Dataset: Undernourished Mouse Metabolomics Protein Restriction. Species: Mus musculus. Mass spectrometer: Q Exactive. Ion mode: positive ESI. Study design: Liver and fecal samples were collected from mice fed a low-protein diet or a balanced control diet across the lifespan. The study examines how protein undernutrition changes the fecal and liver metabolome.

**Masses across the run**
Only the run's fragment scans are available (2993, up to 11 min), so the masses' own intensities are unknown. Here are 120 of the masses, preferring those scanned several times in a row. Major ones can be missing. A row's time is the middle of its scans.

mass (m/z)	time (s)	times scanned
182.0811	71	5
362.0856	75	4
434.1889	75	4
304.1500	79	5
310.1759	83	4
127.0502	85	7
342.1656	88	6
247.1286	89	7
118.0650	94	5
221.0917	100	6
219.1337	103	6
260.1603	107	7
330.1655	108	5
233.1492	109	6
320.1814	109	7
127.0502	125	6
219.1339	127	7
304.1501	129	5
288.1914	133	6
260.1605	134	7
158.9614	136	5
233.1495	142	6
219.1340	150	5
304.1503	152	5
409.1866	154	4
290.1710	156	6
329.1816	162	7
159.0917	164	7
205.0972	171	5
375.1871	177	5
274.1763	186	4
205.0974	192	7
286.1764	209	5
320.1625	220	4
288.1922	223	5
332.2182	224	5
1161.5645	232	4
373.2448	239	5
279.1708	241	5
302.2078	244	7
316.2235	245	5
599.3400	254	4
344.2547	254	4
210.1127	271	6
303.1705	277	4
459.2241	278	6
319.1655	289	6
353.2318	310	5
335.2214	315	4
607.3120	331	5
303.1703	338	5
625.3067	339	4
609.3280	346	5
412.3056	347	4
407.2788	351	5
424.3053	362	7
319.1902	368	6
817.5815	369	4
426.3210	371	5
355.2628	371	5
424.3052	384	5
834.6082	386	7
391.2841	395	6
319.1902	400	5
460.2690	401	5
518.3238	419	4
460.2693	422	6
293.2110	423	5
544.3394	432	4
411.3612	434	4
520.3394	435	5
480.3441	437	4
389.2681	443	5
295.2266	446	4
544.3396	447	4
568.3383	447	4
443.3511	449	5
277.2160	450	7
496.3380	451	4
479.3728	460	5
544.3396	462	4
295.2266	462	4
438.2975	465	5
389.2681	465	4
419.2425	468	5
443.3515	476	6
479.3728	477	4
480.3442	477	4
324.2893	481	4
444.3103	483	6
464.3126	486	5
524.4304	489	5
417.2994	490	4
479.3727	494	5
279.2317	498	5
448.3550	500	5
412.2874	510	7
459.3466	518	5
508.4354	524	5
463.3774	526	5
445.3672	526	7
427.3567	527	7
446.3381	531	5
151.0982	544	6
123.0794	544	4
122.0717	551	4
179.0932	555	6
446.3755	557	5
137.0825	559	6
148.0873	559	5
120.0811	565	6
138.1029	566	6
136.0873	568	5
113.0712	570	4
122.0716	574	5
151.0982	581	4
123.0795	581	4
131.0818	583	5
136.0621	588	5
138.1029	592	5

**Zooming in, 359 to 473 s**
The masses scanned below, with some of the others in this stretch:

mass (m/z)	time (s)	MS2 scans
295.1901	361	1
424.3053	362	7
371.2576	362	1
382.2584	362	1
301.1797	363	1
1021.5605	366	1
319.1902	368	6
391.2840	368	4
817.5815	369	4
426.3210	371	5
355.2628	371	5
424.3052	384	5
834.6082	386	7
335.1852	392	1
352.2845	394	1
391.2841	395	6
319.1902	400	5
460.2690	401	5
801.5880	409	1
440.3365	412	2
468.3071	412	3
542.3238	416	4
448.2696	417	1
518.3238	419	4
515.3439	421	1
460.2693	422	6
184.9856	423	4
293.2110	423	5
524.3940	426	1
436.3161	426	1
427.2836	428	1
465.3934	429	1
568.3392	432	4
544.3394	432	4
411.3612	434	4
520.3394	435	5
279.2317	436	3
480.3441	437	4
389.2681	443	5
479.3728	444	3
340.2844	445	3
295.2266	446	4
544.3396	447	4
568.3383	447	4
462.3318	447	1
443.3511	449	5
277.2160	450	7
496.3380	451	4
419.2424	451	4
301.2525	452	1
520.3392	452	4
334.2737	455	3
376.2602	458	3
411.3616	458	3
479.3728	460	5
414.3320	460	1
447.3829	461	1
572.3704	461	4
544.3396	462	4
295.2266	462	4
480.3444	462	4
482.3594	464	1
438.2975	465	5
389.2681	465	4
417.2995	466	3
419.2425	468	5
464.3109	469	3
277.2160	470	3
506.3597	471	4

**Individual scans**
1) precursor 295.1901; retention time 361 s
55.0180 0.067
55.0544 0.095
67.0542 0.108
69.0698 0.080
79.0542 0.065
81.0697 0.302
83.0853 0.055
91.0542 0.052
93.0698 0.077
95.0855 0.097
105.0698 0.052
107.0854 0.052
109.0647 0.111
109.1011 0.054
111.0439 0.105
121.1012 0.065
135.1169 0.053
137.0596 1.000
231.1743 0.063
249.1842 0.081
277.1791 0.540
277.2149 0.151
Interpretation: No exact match. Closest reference: FA 18:2;O3 ([M+H-2H2O]+ 293.2111), shifted by +1.9793 (+O -CH2). Ion formula C17H27O4+. The formula is firmer than the structure.
Annotated peaks: 55.0180 C3H3O+; 55.0544 C4H7+; 67.0542 C5H7+; 69.0698 C5H9+; 79.0542 C6H7+; 81.0697 C6H9+; 83.0853 C6H11+; 91.0542 C7H7+; 93.0698 C7H9+; 95.0855 C7H11+; 105.0698 C8H9+; 107.0854 C8H11+; 109.0647 C7H9O+; 109.1011 C8H13+; 111.0439 C6H7O2+; 121.1012 C9H13+; 135.1169 C10H15+; 137.0596 C8H9O2+; 231.1743 C16H23O+ (loss of CH2O2 + H2O); 249.1842 C16H25O2+ (loss of CH2O2); 277.1791 C17H25O3+ (loss of H2O)

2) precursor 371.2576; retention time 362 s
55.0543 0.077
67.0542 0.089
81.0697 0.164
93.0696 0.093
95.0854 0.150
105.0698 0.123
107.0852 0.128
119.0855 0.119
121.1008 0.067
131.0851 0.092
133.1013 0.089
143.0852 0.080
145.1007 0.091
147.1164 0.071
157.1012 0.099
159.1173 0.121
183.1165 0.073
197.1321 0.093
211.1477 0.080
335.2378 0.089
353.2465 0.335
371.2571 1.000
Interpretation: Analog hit: 9-acetyl-17-hydroxy-10,14-dimethyl-20-oxahexacyclo[11.9.0.0<2,10>.0<4,9>.0<14, 19>.0<19,21>]docosane | CC(=O)C12CCCCC1CC1C3CC4OC45CC(O)CCC5(C)C3CCC12C | [M+H-H2O]+ | delta +1.9793 | +O -CH2. Ion formula C24H35O3+. The link is tentative.
Annotated peaks: 67.0542 C5H7+; 81.0697 C6H9+; 93.0696 C7H9+; 95.0854 C7H11+; 105.0698 C8H9+; 107.0852 C8H11+; 119.0855 C9H11+; 121.1008 C9H13+; 131.0851 C10H11+; 133.1013 C10H13+; 143.0852 C11H11+; 145.1007 C11H13+; 147.1164 C11H15+; 157.1012 C12H13+; 159.1173 C12H15+; 183.1165 C14H15+; 197.1321 C15H17+; 211.1477 C16H19+; 335.2378 C24H31O+ (loss of 2 H2O); 353.2465 C24H33O2+ (loss of H2O); 371.2571 precursor

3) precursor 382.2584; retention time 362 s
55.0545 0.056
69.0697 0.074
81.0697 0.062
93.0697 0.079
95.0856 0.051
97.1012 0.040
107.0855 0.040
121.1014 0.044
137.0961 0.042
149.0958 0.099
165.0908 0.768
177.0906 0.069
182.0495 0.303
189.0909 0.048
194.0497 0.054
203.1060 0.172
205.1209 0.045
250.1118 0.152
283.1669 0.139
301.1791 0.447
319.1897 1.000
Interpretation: Ion formula C21H36NO5+; adduct and structure open.
Annotated peaks: 55.0545 C4H7+; 69.0697 C5H9+; 81.0697 C6H9+; 93.0697 C7H9+; 95.0856 C7H11+; 97.1012 C7H13+; 107.0855 C8H11+; 121.1014 C9H13+; 137.0961 C9H13O+; 149.0958 C10H13O+; 165.0908 C10H13O2+; 177.0906 C11H13O2+; 189.0909 C12H13O2+; 203.1060 C13H15O2+; 301.1791 C19H25O3+; 319.1897 C19H27O4+

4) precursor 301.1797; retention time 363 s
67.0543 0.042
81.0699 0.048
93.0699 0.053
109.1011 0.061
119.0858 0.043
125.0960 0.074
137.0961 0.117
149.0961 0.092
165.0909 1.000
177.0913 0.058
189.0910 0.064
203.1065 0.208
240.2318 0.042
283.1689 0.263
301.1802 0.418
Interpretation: Ion formula C19H25O3+; adduct and structure open.
Annotated peaks: 67.0543 C5H7+; 81.0699 C6H9+; 93.0699 C7H9+; 109.1011 C8H13+; 119.0858 C9H11+; 125.0960 C8H13O+; 137.0961 C9H13O+; 149.0961 C10H13O+; 165.0909 C10H13O2+; 177.0913 C11H13O2+; 189.0910 C12H13O2+; 203.1065 C13H15O2+ (loss of C6H10O); 283.1689 C19H23O2+ (loss of H2O); 301.1802 precursor

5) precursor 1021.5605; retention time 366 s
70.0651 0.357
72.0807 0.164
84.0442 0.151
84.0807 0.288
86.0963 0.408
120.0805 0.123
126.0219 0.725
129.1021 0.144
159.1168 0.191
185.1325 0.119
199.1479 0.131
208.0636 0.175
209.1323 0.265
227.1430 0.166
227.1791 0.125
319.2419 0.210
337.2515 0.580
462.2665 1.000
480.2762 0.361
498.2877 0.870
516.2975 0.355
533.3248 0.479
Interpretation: Fragments with one fitting formula: 159.1168 C12H15+, 129.1021 C6H13N2O+, 120.0805 C8H10N+, 86.0963 C5H12N+, 84.0807 C5H10N+, 84.0442 C4H6NO+, 72.0807 C4H10N+, 70.0651 C4H8N+. Commonly read as 86.0963 (leucine or isoleucine immonium), 84.0807 (lysine or pipecolate immonium), 84.0442 (glutamate or glutamine fragment), though other structures fit.

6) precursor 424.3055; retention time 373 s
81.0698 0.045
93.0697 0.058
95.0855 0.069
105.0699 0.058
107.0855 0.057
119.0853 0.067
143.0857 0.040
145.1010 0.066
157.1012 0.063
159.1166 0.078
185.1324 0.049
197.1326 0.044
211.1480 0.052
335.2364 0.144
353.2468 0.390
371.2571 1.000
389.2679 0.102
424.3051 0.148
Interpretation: [M+NH4]+, C24H38O5, C(C)(CCC(=O)O)C1CCC2C3C(O)CC4CC(=O)CCC4(C)C3CC(O)C12C, 3-Dehydrocholic acid [level 2]. Belongs to Steroids and steroid derivatives.
Annotated peaks: 81.0698 C6H9+; 93.0697 C7H9+; 95.0855 C7H11+; 105.0699 C8H9+; 107.0855 C8H11+; 119.0853 C9H11+; 143.0857 C11H11+; 145.1010 C11H13+; 157.1012 C12H13+; 159.1166 C12H15+; 185.1324 C14H17+; 197.1326 C15H17+; 211.1480 C16H19+; 335.2364 C24H31O+; 353.2468 C24H33O2+; 371.2571 C24H35O3+ (loss of 2 H2O + NH3); 424.3051 precursor

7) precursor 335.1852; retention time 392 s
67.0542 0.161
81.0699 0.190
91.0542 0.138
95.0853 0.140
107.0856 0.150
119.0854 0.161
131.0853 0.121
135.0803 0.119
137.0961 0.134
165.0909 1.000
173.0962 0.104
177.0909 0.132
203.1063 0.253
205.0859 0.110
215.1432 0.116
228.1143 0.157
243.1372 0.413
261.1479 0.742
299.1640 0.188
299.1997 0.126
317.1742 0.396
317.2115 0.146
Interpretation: Ion formula C19H27O5+; adduct and structure open. Likely class: Benzopyrans.
Annotated peaks: 67.0542 C5H7+; 81.0699 C6H9+; 91.0542 C7H7+; 95.0853 C7H11+; 107.0856 C8H11+; 119.0854 C9H11+; 131.0853 C10H11+; 135.0803 C9H11O+; 137.0961 C9H13O+; 165.0909 C10H13O2+; 173.0962 C12H13O+; 177.0909 C11H13O2+; 203.1063 C13H15O2+; 205.0859 C12H13O3+; 215.1432 C15H19O+; 228.1143 C15H16O2+•; 243.1372 C16H19O2+ (loss of C3H8O3); 261.1479 C16H21O3+ (loss of C3H6O2); 299.1640 C19H23O3+ (loss of 2 H2O); 317.1742 C19H25O4+ (loss of H2O)

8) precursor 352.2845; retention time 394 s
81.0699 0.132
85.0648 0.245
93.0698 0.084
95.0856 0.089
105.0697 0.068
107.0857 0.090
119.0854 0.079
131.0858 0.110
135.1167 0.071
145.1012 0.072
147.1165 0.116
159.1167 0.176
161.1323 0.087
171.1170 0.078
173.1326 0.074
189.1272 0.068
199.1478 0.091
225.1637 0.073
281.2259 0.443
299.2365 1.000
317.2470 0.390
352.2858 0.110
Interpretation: Ion C21H38NO3+, likely [M+NH4]+ of C21H34O3; structure open. Likely class: Steroids and steroid derivatives.
Annotated peaks: 81.0699 C6H9+; 85.0648 C5H9O+; 93.0698 C7H9+; 95.0856 C7H11+; 105.0697 C8H9+; 107.0857 C8H11+; 119.0854 C9H11+; 131.0858 C10H11+; 135.1167 C10H15+; 145.1012 C11H13+; 147.1165 C11H15+; 159.1167 C12H15+; 161.1323 C12H17+; 171.1170 C13H15+; 173.1326 C13H17+; 189.1272 C13H17O+; 281.2259 C21H29+; 299.2365 C21H31O+ (loss of 2 H2O + NH3); 317.2470 C21H33O2+ (loss of H2O + NH3); 352.2858 precursor
Possible structures for C21H34O3 [M+NH4]+ (probability): 5alpha-pregnan-3alpha,11beta-diol-20-one, CC(=O)C1CCC2C3CCC4CC(O)CCC4(C)C3C(O)CC12C: 14%; CC(=O)C1CCC2C3CC(O)C4CC(O)CCC4(C)C3CCC12C: 10%; 3alpha,12alpha-Dihydroxy-5beta-pregnan-20-one, CC(=O)C1CCC2C3CCC4CC(O)CCC4(C)C3CC(O)C12C: 4%; CC(=O)C1(O)CCC2C3CCC4CC(O)CCC4(C)C3CCC21C: 4%; not listed: 68%

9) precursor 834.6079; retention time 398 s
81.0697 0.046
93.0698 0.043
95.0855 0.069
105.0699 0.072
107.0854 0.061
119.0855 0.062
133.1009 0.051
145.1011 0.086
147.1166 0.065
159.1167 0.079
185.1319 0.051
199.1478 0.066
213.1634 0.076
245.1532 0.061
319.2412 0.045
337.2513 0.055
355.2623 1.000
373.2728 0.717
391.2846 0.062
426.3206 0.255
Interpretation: Ion formula C48H84NO10+; adduct and structure open.
Annotated peaks: 81.0697 C6H9+; 93.0698 C7H9+; 95.0855 C7H11+; 105.0699 C8H9+; 107.0854 C8H11+; 119.0855 C9H11+; 133.1009 C10H13+; 145.1011 C11H13+; 147.1166 C11H15+; 159.1167 C12H15+; 185.1319 C14H17+; 199.1478 C15H19+; 213.1634 C16H21+; 245.1532 C16H21O2+; 319.2412 C24H31+; 337.2513 C24H33O+; 355.2623 C24H35O2+; 373.2728 C24H37O3+; 391.2846 C24H39O4+; 426.3206 C24H44NO5+

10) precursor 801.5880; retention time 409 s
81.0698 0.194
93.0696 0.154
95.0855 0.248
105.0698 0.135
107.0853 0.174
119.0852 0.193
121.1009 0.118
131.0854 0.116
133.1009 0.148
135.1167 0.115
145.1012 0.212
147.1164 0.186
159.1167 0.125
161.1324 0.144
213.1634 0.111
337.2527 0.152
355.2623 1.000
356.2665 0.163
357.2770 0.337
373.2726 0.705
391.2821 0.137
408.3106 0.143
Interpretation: Fragments with one fitting formula: 161.1324 C12H17+, 159.1167 C12H15+, 147.1164 C11H15+, 145.1012 C11H13+, 135.1167 C10H15+, 133.1009 C10H13+, 131.0854 C10H11+, 121.1009 C9H13+, 119.0852 C9H11+, 107.0853 C8H11+, 105.0698 C8H9+, 95.0855 C7H11+, 93.0696 C7H9+, 81.0698 C6H9+.

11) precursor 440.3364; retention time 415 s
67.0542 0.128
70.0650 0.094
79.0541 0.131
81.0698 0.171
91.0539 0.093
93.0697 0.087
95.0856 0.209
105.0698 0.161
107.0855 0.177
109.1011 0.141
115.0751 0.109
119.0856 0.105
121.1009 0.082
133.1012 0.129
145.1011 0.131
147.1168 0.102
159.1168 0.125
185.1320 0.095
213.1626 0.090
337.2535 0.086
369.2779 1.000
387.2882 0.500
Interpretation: Ion formula C25H46NO5+; adduct and structure open. Likely class: Steroids and steroid derivatives.
Annotated peaks: 67.0542 C5H7+; 79.0541 C6H7+; 81.0698 C6H9+; 91.0539 C7H7+; 93.0697 C7H9+; 95.0856 C7H11+; 105.0698 C8H9+; 107.0855 C8H11+; 109.1011 C8H13+; 115.0751 C6H11O2+; 119.0856 C9H11+; 121.1009 C9H13+; 133.1012 C10H13+; 145.1011 C11H13+; 147.1168 C11H15+; 159.1168 C12H15+; 185.1320 C14H17+; 213.1626 C16H21+; 337.2535 C24H33O+; 369.2779 C25H37O2+; 387.2882 C25H39O3+ (loss of 2 H2O + NH3)

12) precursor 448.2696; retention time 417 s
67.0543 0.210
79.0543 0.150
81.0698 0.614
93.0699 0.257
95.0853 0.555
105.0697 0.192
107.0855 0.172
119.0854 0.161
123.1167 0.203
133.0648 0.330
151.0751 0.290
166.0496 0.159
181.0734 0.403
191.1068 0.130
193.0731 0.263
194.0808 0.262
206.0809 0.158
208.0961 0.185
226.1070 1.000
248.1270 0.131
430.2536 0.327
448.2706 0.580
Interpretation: Ion formula C25H38NO6+; adduct and structure open.
Annotated peaks: 67.0543 C5H7+; 79.0543 C6H7+; 81.0698 C6H9+; 93.0699 C7H9+; 95.0853 C7H11+; 105.0697 C8H9+; 107.0855 C8H11+; 119.0854 C9H11+; 123.1167 C9H15+; 133.0648 C9H9O+; 151.0751 C9H11O2+; 166.0496 C8H8NO3+; 181.0734 C9H11NO3+•; 191.1068 C12H15O2+; 193.0731 C10H11NO3+•; 194.0808 C10H12NO3+; 206.0809 C11H12NO3+; 208.0961 C11H14NO3+; 226.1070 C11H16NO4+; 248.1270 C14H18NO3+; 448.2706 precursor

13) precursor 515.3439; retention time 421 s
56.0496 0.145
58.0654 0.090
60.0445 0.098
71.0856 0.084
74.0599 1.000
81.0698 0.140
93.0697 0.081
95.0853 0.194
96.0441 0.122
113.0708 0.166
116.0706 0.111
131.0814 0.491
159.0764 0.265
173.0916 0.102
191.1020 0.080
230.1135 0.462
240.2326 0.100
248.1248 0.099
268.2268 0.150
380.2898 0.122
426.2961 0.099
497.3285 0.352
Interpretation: Ion C25H47N4O7+, likely [M+H]+ of C25H46N4O7; structure open. Likely class: Polypeptides.
Annotated peaks: 56.0496 C3H6N+; 58.0654 C3H8N+; 60.0445 C2H6NO+; 71.0856 C5H11+; 74.0599 C3H8NO+; 81.0698 C6H9+; 93.0697 C7H9+; 95.0853 C7H11+; 96.0441 C5H6NO+; 113.0708 C5H9N2O+; 116.0706 C5H10NO2+; 131.0814 C5H11N2O2+; 159.0764 C6H11N2O3+; 173.0916 C7H13N2O3+; 191.1020 C7H15N2O4+; 230.1135 C9H16N3O4+; 240.2326 C15H30NO+; 268.2268 C16H30NO2+; 380.2898 C21H38N3O3+; 426.2961 C22H40N3O5+ (loss of C3H7NO2)
Possible structures for C25H46N4O7 [M+H]+ (probability): CCCCCCCCCCCCCC(=O)NCC(=O)NCC(=O)NC(C(=O)NC(C)C(=O)O)C(C)O (in silico): 17%; not listed: 83%

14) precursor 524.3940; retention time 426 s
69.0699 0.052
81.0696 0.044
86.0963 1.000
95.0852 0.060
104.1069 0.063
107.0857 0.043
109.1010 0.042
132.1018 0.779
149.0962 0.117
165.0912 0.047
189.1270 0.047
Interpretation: Best ion formula, uncertain: C30H54NO6+. Another ion of the same compound would help confirm this.
Annotated peaks: 69.0699 C5H9+; 81.0696 C6H9+; 86.0963 C5H12N+; 95.0852 C7H11+; 104.1069 C5H14NO+; 107.0857 C8H11+; 109.1010 C8H13+; 132.1018 C6H14NO2+; 149.0962 C10H13O+; 165.0912 C10H13O2+; 189.1270 C13H17O+

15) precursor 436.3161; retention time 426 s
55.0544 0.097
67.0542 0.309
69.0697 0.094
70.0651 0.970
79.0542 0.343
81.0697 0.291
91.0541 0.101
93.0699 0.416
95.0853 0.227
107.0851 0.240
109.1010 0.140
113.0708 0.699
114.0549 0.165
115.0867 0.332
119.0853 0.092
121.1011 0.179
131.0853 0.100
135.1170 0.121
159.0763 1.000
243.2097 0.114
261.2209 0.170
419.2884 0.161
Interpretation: Ion C24H42N3O4+, likely [M+H]+ of C24H41N3O4; structure open. Likely class: Carboxylic acids and derivatives.
Annotated peaks: 55.0544 C4H7+; 67.0542 C5H7+; 69.0697 C5H9+; 70.0651 C4H8N+; 79.0542 C6H7+; 81.0697 C6H9+; 91.0541 C7H7+; 93.0699 C7H9+; 95.0853 C7H11+; 107.0851 C8H11+; 109.1010 C8H13+; 113.0708 C5H9N2O+; 114.0549 C5H8NO2+; 115.0867 C5H11N2O+; 119.0853 C9H11+; 121.1011 C9H13+; 131.0853 C10H11+; 135.1170 C10H15+; 159.0763 C6H11N2O3+; 243.2097 C18H27+; 261.2209 C18H29O+; 419.2884 C24H39N2O4+ (loss of NH3)

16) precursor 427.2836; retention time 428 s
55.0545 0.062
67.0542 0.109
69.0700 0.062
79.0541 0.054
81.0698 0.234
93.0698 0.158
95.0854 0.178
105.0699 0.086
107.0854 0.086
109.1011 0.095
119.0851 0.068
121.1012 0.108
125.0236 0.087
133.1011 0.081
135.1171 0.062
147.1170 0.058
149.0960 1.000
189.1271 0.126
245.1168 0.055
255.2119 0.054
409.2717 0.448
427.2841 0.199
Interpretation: Best ion formula, uncertain: C27H39O4+.
Annotated peaks: 55.0545 C4H7+; 67.0542 C5H7+; 69.0700 C5H9+; 79.0541 C6H7+; 81.0698 C6H9+; 93.0698 C7H9+; 95.0854 C7H11+; 105.0699 C8H9+; 107.0854 C8H11+; 109.1011 C8H13+; 119.0851 C9H11+; 121.1012 C9H13+; 125.0236 C6H5O3+; 133.1011 C10H13+; 135.1171 C10H15+; 147.1170 C11H15+; 149.0960 C10H13O+; 189.1271 C13H17O+; 245.1168 C15H17O3+; 409.2717 C27H37O3+ (loss of H2O); 427.2841 precursor

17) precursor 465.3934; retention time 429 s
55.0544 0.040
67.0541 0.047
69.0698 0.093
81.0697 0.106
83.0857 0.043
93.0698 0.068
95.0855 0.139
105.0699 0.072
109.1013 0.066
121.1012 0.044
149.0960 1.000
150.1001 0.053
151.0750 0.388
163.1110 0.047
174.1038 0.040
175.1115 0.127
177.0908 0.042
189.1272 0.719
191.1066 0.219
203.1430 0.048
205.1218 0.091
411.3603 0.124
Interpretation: Best ion formula, uncertain: C29H53O4+.
Annotated peaks: 55.0544 C4H7+; 67.0541 C5H7+; 69.0698 C5H9+; 81.0697 C6H9+; 83.0857 C6H11+; 93.0698 C7H9+; 95.0855 C7H11+; 105.0699 C8H9+; 109.1013 C8H13+; 121.1012 C9H13+; 149.0960 C10H13O+; 151.0750 C9H11O2+; 163.1110 C11H15O+; 175.1115 C12H15O+; 177.0908 C11H13O2+; 189.1272 C13H17O+; 191.1066 C12H15O2+; 203.1430 C14H19O+; 205.1218 C13H17O2+; 411.3603 C29H47O+ (loss of 3 H2O)

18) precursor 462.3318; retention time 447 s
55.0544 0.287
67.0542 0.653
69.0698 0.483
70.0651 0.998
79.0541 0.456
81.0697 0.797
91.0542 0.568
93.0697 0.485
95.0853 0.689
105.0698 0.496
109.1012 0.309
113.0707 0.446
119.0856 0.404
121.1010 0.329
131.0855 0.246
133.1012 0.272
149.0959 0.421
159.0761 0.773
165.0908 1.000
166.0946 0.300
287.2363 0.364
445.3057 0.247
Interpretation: Ion C26H44N3O4+, likely [M+H]+ of C26H43N3O4; structure open. Likely class: Carboxylic acids and derivatives.
Annotated peaks: 55.0544 C4H7+; 67.0542 C5H7+; 69.0698 C5H9+; 70.0651 C4H8N+; 79.0541 C6H7+; 81.0697 C6H9+; 91.0542 C7H7+; 93.0697 C7H9+; 95.0853 C7H11+; 105.0698 C8H9+; 109.1012 C8H13+; 113.0707 C5H9N2O+; 119.0856 C9H11+; 121.1010 C9H13+; 131.0855 C10H11+; 133.1012 C10H13+; 149.0959 C10H13O+; 159.0761 C6H11N2O3+; 165.0908 C10H13O2+; 287.2363 C20H31O+; 445.3057 C26H41N2O4+ (loss of NH3)

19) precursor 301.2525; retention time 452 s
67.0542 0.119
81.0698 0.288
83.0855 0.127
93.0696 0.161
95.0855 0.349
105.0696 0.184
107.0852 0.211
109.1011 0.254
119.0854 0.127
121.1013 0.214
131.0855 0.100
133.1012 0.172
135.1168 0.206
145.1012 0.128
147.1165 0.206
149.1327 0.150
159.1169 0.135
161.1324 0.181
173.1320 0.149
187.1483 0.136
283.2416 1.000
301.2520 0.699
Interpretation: Ion formula C21H33O+; adduct and structure open. Likely class: Steroids and steroid derivatives.
Annotated peaks: 67.0542 C5H7+; 81.0698 C6H9+; 83.0855 C6H11+; 93.0696 C7H9+; 95.0855 C7H11+; 105.0696 C8H9+; 107.0852 C8H11+; 109.1011 C8H13+; 119.0854 C9H11+; 121.1013 C9H13+; 131.0855 C10H11+; 133.1012 C10H13+; 135.1168 C10H15+; 145.1012 C11H13+; 147.1165 C11H15+; 149.1327 C11H17+; 159.1169 C12H15+; 161.1324 C12H17+; 173.1320 C13H17+; 187.1483 C14H19+; 283.2416 C21H31+ (loss of H2O); 301.2520 precursor

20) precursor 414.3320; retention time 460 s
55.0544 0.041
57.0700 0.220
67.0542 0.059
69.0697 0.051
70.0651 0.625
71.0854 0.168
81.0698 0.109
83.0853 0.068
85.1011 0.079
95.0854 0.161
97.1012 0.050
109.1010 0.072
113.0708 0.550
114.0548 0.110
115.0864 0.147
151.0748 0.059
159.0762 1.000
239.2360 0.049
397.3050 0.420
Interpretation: Citrulline-C16:0, C22H43N3O4, [M+H]+, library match (level 2). SMILES CCCCCCCCCCCCCCCC(=O)NC(CCCNC(N)=O)C(=O)O The spectrum does not place double bonds or branches.
Annotated peaks: 55.0544 C4H7+; 57.0700 C4H9+; 67.0542 C5H7+; 69.0697 C5H9+; 70.0651 C4H8N+; 71.0854 C5H11+; 81.0698 C6H9+; 83.0853 C6H11+; 85.1011 C6H13+; 95.0854 C7H11+; 97.1012 C7H13+; 109.1010 C8H13+; 113.0708 C5H9N2O+; 114.0548 C5H8NO2+; 115.0864 C5H11N2O+; 159.0762 C6H11N2O3+; 397.3050 C22H41N2O4+ (loss of NH3)

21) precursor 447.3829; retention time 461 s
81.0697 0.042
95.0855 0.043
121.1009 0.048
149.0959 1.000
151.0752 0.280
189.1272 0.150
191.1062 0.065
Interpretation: Ion formula C29H51O3+; adduct and structure open. Likely class: Prenol lipids.
Annotated peaks: 81.0697 C6H9+; 95.0855 C7H11+; 121.1009 C9H13+; 149.0959 C10H13O+; 151.0752 C9H11O2+; 189.1272 C13H17O+; 191.1062 C12H15O2+

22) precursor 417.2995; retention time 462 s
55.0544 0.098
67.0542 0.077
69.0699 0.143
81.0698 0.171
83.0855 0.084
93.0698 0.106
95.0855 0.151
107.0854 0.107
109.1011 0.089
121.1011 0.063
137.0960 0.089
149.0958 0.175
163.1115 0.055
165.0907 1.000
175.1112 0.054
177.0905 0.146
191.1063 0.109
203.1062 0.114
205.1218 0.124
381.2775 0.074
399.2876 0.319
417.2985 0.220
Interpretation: Ion formula C26H41O4+; adduct and structure open. Likely class: Prenol lipids.
Annotated peaks: 55.0544 C4H7+; 67.0542 C5H7+; 69.0699 C5H9+; 81.0698 C6H9+; 83.0855 C6H11+; 93.0698 C7H9+; 95.0855 C7H11+; 107.0854 C8H11+; 109.1011 C8H13+; 121.1011 C9H13+; 137.0960 C9H13O+; 149.0958 C10H13O+; 163.1115 C11H15O+; 165.0907 C10H13O2+; 175.1112 C12H15O+; 177.0905 C11H13O2+; 191.1063 C12H15O2+; 203.1062 C13H15O2+; 205.1218 C13H17O2+; 381.2775 C26H37O2+ (loss of 2 H2O); 399.2876 C26H39O3+ (loss of H2O); 417.2985 precursor

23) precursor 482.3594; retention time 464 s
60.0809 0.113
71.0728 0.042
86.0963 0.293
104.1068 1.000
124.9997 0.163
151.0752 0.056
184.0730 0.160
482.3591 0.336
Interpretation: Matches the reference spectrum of LPC O-16:0: C24H52NO6P, ion [M+H]+. The spectrum gives chain length, not branching or attachment site. Belongs to ether lysophosphatidylcholine.
Annotated peaks: 60.0809 C3H10N+; 86.0963 C5H12N+; 104.1068 C5H14NO+; 124.9997 C2H6O4P+; 184.0730 C5H15NO4P+; 482.3591 precursor

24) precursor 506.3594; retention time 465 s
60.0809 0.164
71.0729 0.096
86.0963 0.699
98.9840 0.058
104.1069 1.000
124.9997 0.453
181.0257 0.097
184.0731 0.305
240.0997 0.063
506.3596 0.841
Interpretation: Ion C26H53NO6P+, likely [M+H]+ of C26H52NO6P; structure open. Likely class: Glycerophospholipids.
Annotated peaks: 60.0809 C3H10N+; 86.0963 C5H12N+; 98.9840 H4O4P+; 104.1069 C5H14NO+; 124.9997 C2H6O4P+; 181.0257 C5H10O5P+; 184.0731 C5H15NO4P+; 240.0997 C8H19NO5P+; 506.3596 precursor

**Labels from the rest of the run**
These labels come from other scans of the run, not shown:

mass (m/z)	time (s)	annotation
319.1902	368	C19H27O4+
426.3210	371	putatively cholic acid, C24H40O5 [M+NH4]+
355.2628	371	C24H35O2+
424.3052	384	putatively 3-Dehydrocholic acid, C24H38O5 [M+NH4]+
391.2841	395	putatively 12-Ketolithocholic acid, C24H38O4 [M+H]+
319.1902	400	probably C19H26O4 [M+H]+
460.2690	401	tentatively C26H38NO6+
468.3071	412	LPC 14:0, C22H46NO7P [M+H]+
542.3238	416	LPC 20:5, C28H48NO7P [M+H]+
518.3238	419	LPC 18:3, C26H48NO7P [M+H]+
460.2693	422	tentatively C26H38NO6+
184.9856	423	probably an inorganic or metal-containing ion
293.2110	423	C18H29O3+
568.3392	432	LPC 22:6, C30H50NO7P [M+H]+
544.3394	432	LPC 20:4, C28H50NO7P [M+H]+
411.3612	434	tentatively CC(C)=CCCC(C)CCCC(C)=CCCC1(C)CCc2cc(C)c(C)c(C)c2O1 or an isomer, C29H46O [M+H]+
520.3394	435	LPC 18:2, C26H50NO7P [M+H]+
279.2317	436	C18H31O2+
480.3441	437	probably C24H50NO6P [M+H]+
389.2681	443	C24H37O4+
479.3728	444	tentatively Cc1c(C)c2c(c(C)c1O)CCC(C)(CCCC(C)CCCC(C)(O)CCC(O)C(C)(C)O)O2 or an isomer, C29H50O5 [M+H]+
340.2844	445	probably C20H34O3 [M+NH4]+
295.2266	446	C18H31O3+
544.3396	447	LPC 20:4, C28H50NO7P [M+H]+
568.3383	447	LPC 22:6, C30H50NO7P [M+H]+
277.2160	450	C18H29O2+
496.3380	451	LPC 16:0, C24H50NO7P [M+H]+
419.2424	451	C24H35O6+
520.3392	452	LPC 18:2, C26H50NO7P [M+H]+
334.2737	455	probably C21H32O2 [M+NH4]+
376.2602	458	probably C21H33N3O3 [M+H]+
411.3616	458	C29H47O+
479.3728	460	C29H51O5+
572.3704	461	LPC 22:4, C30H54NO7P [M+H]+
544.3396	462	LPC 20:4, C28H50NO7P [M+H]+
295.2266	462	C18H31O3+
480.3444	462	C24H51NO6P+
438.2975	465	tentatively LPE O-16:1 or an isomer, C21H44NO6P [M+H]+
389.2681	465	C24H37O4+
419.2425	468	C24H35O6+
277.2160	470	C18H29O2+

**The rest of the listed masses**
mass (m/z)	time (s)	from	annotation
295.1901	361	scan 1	C17H27O4+
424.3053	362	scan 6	putatively 3-Dehydrocholic acid, C24H38O5 [M+NH4]+
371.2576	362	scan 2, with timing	probably [M+H-2H2O]+ of the molecule that gives 424.3053 (putatively 3-Dehydrocholic acid)
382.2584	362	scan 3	C21H36NO5+
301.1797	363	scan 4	C19H25O3+
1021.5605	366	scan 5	unknown
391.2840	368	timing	probably [M+H-H2O]+ of the molecule that gives 426.3210 (putatively cholic acid)
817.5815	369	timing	probably [2M+H]+ of the molecule that gives 426.3210 (putatively cholic acid)
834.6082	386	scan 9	C48H84NO10+
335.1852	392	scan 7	C19H27O5+
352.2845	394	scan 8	probably C21H34O3 [M+NH4]+
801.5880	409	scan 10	unknown
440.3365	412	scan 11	C25H46NO5+
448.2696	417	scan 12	C25H38NO6+
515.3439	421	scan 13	probably C25H46N4O7 [M+H]+
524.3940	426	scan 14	tentatively C30H54NO6+
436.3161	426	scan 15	probably C24H41N3O4 [M+H]+
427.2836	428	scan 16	tentatively C27H39O4+
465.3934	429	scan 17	tentatively C29H53O4+
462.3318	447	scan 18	probably C26H43N3O4 [M+H]+
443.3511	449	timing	probably [M+H-2H2O]+ of the molecule that gives 479.3728 (C29H50O5)
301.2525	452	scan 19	C21H33O+
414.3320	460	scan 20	putatively Citrulline-C16:0 or an isomer, C22H43N3O4 [M+H]+
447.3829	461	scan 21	C29H51O3+
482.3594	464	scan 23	putatively LPC O-16:0, C24H52NO6P [M+H]+
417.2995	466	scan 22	C26H41O4+
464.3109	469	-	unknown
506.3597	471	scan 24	probably C26H52NO6P [M+H]+

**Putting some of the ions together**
- At 362 s, 2 masses probably come from one molecule, putatively 3-Dehydrocholic acid (C24H38O5): 424.3053 [M+NH4]+ and 371.2576 [M+H-2H2O]+.
- At 371 s, 3 masses probably come from one molecule, putatively cholic acid (C24H40O5): 426.3210 [M+NH4]+, 391.2840 [M+H-H2O]+ and 817.5815 [2M+H]+.
- At 444 s, 2 masses probably come from one molecule, tentatively Cc1c(C)c2c(c(C)c1O)CCC(C)(CCCC(C)CCCC(C)(O)CCC(O)C(C)(C)O)O2 or an isomer (C29H50O5): 479.3728 [M+H]+ and 443.3511 [M+H-2H2O]+.